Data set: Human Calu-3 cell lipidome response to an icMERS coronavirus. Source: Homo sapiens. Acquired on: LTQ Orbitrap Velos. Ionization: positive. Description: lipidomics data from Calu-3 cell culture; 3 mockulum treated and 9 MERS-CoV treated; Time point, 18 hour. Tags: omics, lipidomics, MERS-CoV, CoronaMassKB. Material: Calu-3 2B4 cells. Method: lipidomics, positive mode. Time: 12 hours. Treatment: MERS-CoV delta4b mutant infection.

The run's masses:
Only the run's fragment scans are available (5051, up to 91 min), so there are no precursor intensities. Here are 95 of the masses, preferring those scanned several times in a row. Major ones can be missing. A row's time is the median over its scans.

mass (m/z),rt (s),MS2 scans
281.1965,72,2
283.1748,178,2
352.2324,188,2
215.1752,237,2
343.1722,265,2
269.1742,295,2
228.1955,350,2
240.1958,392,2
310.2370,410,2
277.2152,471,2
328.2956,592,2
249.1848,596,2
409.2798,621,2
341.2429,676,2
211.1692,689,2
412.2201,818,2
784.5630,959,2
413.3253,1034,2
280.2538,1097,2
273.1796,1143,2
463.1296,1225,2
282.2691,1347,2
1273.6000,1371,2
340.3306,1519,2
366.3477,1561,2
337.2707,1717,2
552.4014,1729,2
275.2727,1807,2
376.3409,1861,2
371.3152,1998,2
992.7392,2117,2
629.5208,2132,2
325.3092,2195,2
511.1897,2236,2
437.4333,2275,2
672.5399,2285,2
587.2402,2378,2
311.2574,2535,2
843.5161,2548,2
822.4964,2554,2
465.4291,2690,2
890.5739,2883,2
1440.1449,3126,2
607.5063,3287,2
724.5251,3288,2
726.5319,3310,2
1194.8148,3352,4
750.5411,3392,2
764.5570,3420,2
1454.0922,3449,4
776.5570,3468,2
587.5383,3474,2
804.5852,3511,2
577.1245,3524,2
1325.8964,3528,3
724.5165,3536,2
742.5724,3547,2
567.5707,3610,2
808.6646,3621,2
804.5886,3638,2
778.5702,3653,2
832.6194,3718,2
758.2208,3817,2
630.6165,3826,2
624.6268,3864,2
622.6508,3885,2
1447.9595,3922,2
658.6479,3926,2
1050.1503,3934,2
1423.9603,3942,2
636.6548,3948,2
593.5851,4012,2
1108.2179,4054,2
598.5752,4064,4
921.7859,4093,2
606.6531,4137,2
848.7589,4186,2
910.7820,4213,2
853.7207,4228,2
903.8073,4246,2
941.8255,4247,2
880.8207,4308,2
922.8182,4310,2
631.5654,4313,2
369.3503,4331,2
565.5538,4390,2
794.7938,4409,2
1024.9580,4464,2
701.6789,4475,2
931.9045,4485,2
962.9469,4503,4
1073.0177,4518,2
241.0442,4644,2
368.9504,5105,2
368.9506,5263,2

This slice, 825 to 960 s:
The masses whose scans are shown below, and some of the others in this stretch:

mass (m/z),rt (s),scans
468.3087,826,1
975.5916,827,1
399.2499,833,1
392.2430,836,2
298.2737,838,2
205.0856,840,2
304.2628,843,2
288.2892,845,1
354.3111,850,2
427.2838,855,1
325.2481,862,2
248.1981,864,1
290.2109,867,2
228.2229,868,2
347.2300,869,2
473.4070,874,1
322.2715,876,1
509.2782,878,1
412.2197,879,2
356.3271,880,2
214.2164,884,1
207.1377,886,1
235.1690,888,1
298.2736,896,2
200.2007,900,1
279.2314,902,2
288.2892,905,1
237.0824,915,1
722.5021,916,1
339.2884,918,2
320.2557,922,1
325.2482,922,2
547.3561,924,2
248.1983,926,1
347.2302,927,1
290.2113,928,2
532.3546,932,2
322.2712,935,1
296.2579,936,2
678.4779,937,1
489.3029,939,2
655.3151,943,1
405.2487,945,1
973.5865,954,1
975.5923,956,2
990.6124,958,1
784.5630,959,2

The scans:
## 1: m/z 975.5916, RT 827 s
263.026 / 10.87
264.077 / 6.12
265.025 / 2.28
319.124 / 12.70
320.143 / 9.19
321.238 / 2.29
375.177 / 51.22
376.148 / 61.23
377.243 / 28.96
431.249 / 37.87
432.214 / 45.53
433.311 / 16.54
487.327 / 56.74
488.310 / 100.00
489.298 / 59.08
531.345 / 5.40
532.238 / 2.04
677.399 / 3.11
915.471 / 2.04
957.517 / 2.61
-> Ion formula probably C58H87O8P2+. The selected precursor is its M+2 isotope peak.

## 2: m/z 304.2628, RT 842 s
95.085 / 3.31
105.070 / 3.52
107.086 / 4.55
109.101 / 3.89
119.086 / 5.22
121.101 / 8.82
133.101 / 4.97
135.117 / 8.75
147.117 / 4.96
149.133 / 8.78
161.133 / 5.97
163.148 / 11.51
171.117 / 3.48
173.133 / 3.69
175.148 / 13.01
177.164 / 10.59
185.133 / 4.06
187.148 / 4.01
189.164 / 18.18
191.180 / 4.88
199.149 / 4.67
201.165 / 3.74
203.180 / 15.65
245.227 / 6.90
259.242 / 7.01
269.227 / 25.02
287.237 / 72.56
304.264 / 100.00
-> Lipid FA 20:4 amide (C20H33NO, [M+H]+), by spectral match.
Assigned peaks:
  m/z 95.085 C7H11+
  m/z 105.070 C8H9+
  m/z 107.086 C8H11+
  m/z 109.101 C8H13+
  m/z 119.086 C9H11+
  m/z 121.101 C9H13+
  m/z 133.101 C10H13+
  m/z 135.117 C10H15+
  m/z 147.117 C11H15+
  m/z 149.133 C11H17+
  m/z 161.133 C12H17+
  m/z 163.148 C12H19+
  m/z 173.133 C13H17+
  m/z 175.148 C13H19+
  m/z 177.164 C13H21+
  m/z 187.148 C14H19+
  m/z 189.164 C14H21+
  m/z 191.180 C14H23+
  m/z 201.165 C15H21+
  m/z 203.180 C15H23+
  m/z 245.227 C18H29+ (C2H5NO lost)
  m/z 259.242 C19H31+ (CH3NO lost)
  m/z 269.227 C20H29+ (H2O + NH3 lost)
  m/z 287.237 C20H31O+ (NH3 lost)
  m/z 304.264 C20H34NO+ precursor

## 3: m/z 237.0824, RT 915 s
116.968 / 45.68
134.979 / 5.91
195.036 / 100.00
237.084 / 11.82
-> Reads as inorganic or metal-containing ion.

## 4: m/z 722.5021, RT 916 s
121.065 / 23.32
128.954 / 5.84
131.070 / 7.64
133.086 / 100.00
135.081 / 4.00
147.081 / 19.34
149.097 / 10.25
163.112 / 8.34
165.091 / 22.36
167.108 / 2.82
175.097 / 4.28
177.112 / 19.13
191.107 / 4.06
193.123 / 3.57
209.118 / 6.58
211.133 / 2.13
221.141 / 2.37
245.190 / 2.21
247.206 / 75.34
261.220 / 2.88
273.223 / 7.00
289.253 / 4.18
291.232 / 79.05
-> Tentatively CCCCCCCCCc1ccc(OCCOCCOCCOCCOCCOCCOCCOCCOCCOCCOCCO)cc1 or a related isomer (C37H68O12, [M+NH4]+).
Assigned peaks:
  m/z 121.065 C8H9O+
  m/z 131.070 C6H11O3+
  m/z 133.086 C6H13O3+
  m/z 135.081 C9H11O+
  m/z 147.081 C10H11O+
  m/z 149.097 C10H13O+
  m/z 163.112 C11H15O+
  m/z 165.091 C10H13O2+
  m/z 175.097 C8H15O4+
  m/z 177.112 C8H17O4+
  m/z 191.107 C12H15O2+
  m/z 209.118 C12H17O3+
  m/z 247.206 C17H27O+
  m/z 273.223 C19H29O+
  m/z 289.253 C20H33O+
  m/z 291.232 C19H31O2+
Structure candidates for C37H68O12 [M+NH4]+, most likely first:
  CCCCCCCCCc1ccc(OCCOCCOCCOCCOCCOCCOCCOCCOCCOCCOCCO)cc1 0.39
  CCCCCCC(C)(C)c1ccc(OCCOCCOCCOCCOCCOCCOCCOCCOCCOCCOCCO)cc1 0.05
  CCC(C)CCC(CC)c1ccc(OCCOCCOCCOCCOCCOCCOCCOCCOCCOCCOCCO)cc1 0.05
  CCCCCC(C)(CC)c1ccc(OCCOCCOCCOCCOCCOCCOCCOCCOCCOCCOCCO)cc1 0.04
  none of these 0.47

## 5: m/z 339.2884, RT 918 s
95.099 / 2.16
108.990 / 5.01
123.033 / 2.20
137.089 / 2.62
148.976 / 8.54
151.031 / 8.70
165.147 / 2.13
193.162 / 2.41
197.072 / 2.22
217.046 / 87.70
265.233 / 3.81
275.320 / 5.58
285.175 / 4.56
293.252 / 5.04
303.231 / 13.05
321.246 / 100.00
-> Composition C21H39O3+; not identified further. A better scan would help confirm this. Much of the strong signal is not assigned to this ion.

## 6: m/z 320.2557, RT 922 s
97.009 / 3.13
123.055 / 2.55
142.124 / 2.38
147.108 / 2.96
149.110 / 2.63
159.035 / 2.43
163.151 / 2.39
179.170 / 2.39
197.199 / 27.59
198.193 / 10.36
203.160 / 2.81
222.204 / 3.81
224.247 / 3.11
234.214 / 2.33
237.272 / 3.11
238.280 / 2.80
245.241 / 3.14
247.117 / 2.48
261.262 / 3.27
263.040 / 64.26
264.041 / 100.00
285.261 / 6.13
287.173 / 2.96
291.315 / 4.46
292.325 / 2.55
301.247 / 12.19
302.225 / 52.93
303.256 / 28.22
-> Ion formula probably C18H35NNaO2+. Another ion of the same compound would help confirm this. Much of the strong signal is not assigned to this ion.

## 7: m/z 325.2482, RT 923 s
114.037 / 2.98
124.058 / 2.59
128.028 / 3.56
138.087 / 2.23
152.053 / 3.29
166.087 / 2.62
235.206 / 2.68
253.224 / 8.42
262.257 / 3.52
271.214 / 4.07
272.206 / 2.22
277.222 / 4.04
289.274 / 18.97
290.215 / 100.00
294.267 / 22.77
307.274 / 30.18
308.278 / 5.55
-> Ion formula probably C18H33N2O3+. A better scan would help confirm this.

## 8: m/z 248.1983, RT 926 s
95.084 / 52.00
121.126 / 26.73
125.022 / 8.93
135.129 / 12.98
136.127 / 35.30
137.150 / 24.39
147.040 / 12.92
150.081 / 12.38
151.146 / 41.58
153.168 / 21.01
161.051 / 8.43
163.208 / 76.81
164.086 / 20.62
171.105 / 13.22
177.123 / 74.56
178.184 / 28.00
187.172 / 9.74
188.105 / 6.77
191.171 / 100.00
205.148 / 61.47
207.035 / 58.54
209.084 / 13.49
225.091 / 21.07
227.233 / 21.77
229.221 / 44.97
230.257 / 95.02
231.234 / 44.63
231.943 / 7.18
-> Ion formula probably C14H27NNaO+. Another ion of the same compound would help confirm this. Much of the strong signal is not assigned to this ion.

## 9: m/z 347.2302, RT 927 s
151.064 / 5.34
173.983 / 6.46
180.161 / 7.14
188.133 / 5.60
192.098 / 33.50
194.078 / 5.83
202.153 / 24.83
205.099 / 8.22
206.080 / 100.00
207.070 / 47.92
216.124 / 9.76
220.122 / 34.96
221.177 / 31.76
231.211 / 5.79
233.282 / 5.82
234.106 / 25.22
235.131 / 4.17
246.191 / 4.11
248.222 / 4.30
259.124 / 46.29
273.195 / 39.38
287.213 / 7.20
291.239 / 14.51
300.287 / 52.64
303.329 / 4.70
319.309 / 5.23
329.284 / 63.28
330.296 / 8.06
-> Ion formula probably C18H32N2NaO3+. A better scan would help confirm this.

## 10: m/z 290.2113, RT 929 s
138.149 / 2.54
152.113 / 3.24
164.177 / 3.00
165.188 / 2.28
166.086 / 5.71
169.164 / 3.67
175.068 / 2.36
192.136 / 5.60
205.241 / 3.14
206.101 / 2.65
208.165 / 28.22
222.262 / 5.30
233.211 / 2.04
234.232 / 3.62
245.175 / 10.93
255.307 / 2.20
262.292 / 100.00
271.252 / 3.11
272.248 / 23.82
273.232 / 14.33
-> Composition C18H28NO2+; not identified further. A better scan would help confirm this. Much of the strong signal is not assigned to this ion.

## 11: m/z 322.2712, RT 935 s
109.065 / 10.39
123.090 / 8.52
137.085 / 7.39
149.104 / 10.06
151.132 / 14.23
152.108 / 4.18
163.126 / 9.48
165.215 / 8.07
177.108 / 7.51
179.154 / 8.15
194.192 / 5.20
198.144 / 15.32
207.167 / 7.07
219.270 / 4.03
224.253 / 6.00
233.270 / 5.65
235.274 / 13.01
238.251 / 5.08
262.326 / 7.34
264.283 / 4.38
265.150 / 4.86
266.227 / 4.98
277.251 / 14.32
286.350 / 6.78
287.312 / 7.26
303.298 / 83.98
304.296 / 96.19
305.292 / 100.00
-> Losses from the precursor: CH3NO to 277.251. Low-mass fragments fit 109.065 C7H9O+.

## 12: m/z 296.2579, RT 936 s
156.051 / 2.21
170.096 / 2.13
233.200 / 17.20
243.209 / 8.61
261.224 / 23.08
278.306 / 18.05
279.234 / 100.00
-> Composition C18H34NO2+; not identified further. A better scan would help confirm this.

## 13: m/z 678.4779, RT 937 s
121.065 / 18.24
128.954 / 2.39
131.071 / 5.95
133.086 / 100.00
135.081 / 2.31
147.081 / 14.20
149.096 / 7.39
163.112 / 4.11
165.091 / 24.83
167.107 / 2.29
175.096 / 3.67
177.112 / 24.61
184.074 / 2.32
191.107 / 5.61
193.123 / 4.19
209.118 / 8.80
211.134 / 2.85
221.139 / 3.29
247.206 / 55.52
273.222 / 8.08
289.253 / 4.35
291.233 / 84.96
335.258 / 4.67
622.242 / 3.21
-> Tentatively CCCCCCCCCc1ccc(OCCOCCOCCOCCOCCOCCOCCOCCOCCOCCO)cc1 or a related isomer (C35H64O11, [M+NH4]+).
Assigned peaks:
  m/z 121.065 C8H9O+
  m/z 131.071 C6H11O3+
  m/z 133.086 C6H13O3+
  m/z 147.081 C10H11O+
  m/z 149.096 C10H13O+
  m/z 163.112 C11H15O+
  m/z 165.091 C10H13O2+
  m/z 177.112 C8H17O4+
  m/z 191.107 C12H15O2+
  m/z 193.123 C12H17O2+
  m/z 209.118 C12H17O3+
  m/z 247.206 C17H27O+
  m/z 273.222 C19H29O+
  m/z 289.253 C20H33O+
  m/z 291.233 C19H31O2+
  m/z 335.258 C21H35O3+
Structure candidates for C35H64O11 [M+NH4]+, most likely first:
  CCCCCCCCCc1ccc(OCCOCCOCCOCCOCCOCCOCCOCCOCCOCCO)cc1 0.34
  CC(C)CC(C)CC(C)c1ccc(OCCOCCOCCOCCOCCOCCOCCOCCOCCOCCO)cc1 0.06
  CCC(C)CCC(CC)c1ccc(OCCOCCOCCOCCOCCOCCOCCOCCOCCOCCO)cc1 0.06
  CCCCCCC(C)(C)c1ccc(OCCOCCOCCOCCOCCOCCOCCOCCOCCOCCO)cc1 0.04
  CC(C)CCCCCCc1ccc(OCCOCCOCCOCCOCCOCCOCCOCCOCCOCCO)cc1 0.03
  none of these 0.47

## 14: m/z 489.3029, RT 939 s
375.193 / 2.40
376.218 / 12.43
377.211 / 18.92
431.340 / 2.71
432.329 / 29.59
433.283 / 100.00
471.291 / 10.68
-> Ion formula probably C29H44O4P+. The selected precursor is its M+2 isotope peak.

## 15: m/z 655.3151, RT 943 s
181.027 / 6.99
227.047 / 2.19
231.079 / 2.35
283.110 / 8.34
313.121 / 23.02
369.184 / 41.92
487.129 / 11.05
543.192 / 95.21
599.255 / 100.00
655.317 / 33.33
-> Losses from the precursor: C4H8 to 599.255. Tentative formulas, best first: C40H44N2NaO5+, score 0.17.

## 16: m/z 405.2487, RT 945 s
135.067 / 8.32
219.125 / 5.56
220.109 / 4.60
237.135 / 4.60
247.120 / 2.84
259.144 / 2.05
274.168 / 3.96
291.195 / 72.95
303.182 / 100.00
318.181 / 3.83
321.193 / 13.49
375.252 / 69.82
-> Tentative formulas, best first: C21H33N4O4+, score 0.53. Top candidate: [M+H]+ of C21H32N4O4. If C21H33N4O4+: peaks explained: 321.193 C16H25N4O3+, 303.182 C16H23N4O2+, 237.135 C11H17N4O2+, 220.109 C11H14N3O2+, 219.125 C11H15N4O+, 135.067 C6H7N4+.

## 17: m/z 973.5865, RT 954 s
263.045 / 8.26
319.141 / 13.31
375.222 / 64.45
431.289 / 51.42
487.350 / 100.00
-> Ion formula probably C58H87O8P2+. A better scan would help confirm this.
Assigned peaks:
  m/z 263.045 C6H17O7P2+
  m/z 375.222 C19H37O3P2+

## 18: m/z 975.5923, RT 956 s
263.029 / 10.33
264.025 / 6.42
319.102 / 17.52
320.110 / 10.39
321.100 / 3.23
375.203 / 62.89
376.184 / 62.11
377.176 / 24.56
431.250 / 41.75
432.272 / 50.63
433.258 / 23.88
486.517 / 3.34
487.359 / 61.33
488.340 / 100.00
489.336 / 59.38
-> Ion formula probably C58H87O8P2+. The selected precursor is its M+2 isotope peak.

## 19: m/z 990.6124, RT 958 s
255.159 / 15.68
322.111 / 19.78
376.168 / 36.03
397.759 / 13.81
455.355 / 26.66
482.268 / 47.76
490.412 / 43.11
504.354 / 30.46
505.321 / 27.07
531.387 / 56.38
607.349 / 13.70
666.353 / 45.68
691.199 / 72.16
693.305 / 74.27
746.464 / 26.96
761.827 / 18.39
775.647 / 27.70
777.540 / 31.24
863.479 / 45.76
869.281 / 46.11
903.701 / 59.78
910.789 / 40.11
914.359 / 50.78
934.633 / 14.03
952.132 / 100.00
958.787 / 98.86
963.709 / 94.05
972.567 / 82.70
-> Ion formula probably C58H90NO8P2+. Another ion of the same compound would help confirm this. Much of the strong signal is not assigned to this ion.

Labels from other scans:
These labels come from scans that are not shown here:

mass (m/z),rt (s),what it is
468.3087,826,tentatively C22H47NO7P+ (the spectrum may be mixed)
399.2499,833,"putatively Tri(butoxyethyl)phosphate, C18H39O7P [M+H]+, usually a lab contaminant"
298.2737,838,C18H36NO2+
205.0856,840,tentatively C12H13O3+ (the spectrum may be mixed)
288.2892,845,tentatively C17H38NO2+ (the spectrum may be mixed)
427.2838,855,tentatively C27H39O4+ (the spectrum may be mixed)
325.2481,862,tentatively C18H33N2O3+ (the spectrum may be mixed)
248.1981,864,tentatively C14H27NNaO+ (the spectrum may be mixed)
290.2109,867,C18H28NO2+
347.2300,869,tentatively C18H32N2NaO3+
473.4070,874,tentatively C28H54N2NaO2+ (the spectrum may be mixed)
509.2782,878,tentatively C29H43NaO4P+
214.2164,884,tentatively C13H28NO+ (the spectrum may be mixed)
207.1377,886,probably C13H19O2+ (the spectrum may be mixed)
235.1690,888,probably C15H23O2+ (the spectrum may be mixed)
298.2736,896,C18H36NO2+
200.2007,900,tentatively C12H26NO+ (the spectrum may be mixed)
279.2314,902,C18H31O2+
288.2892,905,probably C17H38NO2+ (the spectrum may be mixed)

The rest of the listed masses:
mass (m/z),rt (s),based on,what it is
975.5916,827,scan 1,perhaps an isotope peak of C58H87O8P2+
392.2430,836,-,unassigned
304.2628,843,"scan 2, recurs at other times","putatively FA 20:4 amide, C20H33NO [M+H]+ (perhaps background, or a peak's tail)"
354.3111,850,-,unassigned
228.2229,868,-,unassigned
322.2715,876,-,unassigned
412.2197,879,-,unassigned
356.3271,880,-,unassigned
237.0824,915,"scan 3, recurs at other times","probably an inorganic or metal-containing ion (perhaps background, or a peak's tail)"
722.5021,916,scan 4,"tentatively CCCCCCCCCc1ccc(OCCOCCOCCOCCOCCOCCOCCOCCOCCOCCOCCO)cc1 or an isomer, C37H68O12 [M+NH4]+, usually a lab contaminant"
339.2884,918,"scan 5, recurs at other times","probably C21H39O3+ (the spectrum may be mixed) (perhaps background, or a peak's tail)"
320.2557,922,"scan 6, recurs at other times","tentatively C18H35NNaO2+ (the spectrum may be mixed) (perhaps background, or a peak's tail)"
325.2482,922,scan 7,tentatively C18H33N2O3+
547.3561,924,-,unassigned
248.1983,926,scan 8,tentatively C14H27NNaO+ (the spectrum may be mixed)
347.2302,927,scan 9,tentatively C18H32N2NaO3+
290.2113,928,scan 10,probably C18H28NO2+ (the spectrum may be mixed)
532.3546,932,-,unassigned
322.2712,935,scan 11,unassigned
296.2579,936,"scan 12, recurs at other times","probably C18H34NO2+ (perhaps background, or a peak's tail)"
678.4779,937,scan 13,"tentatively CCCCCCCCCc1ccc(OCCOCCOCCOCCOCCOCCOCCOCCOCCOCCO)cc1 or an isomer, C35H64O11 [M+NH4]+, usually a lab contaminant"
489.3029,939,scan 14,perhaps an isotope peak of C29H44O4P+
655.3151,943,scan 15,unassigned
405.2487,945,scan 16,unassigned
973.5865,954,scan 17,tentatively C58H87O8P2+
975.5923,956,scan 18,perhaps an isotope peak of C58H87O8P2+
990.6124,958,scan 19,tentatively C58H90NO8P2+ (the spectrum may be mixed)
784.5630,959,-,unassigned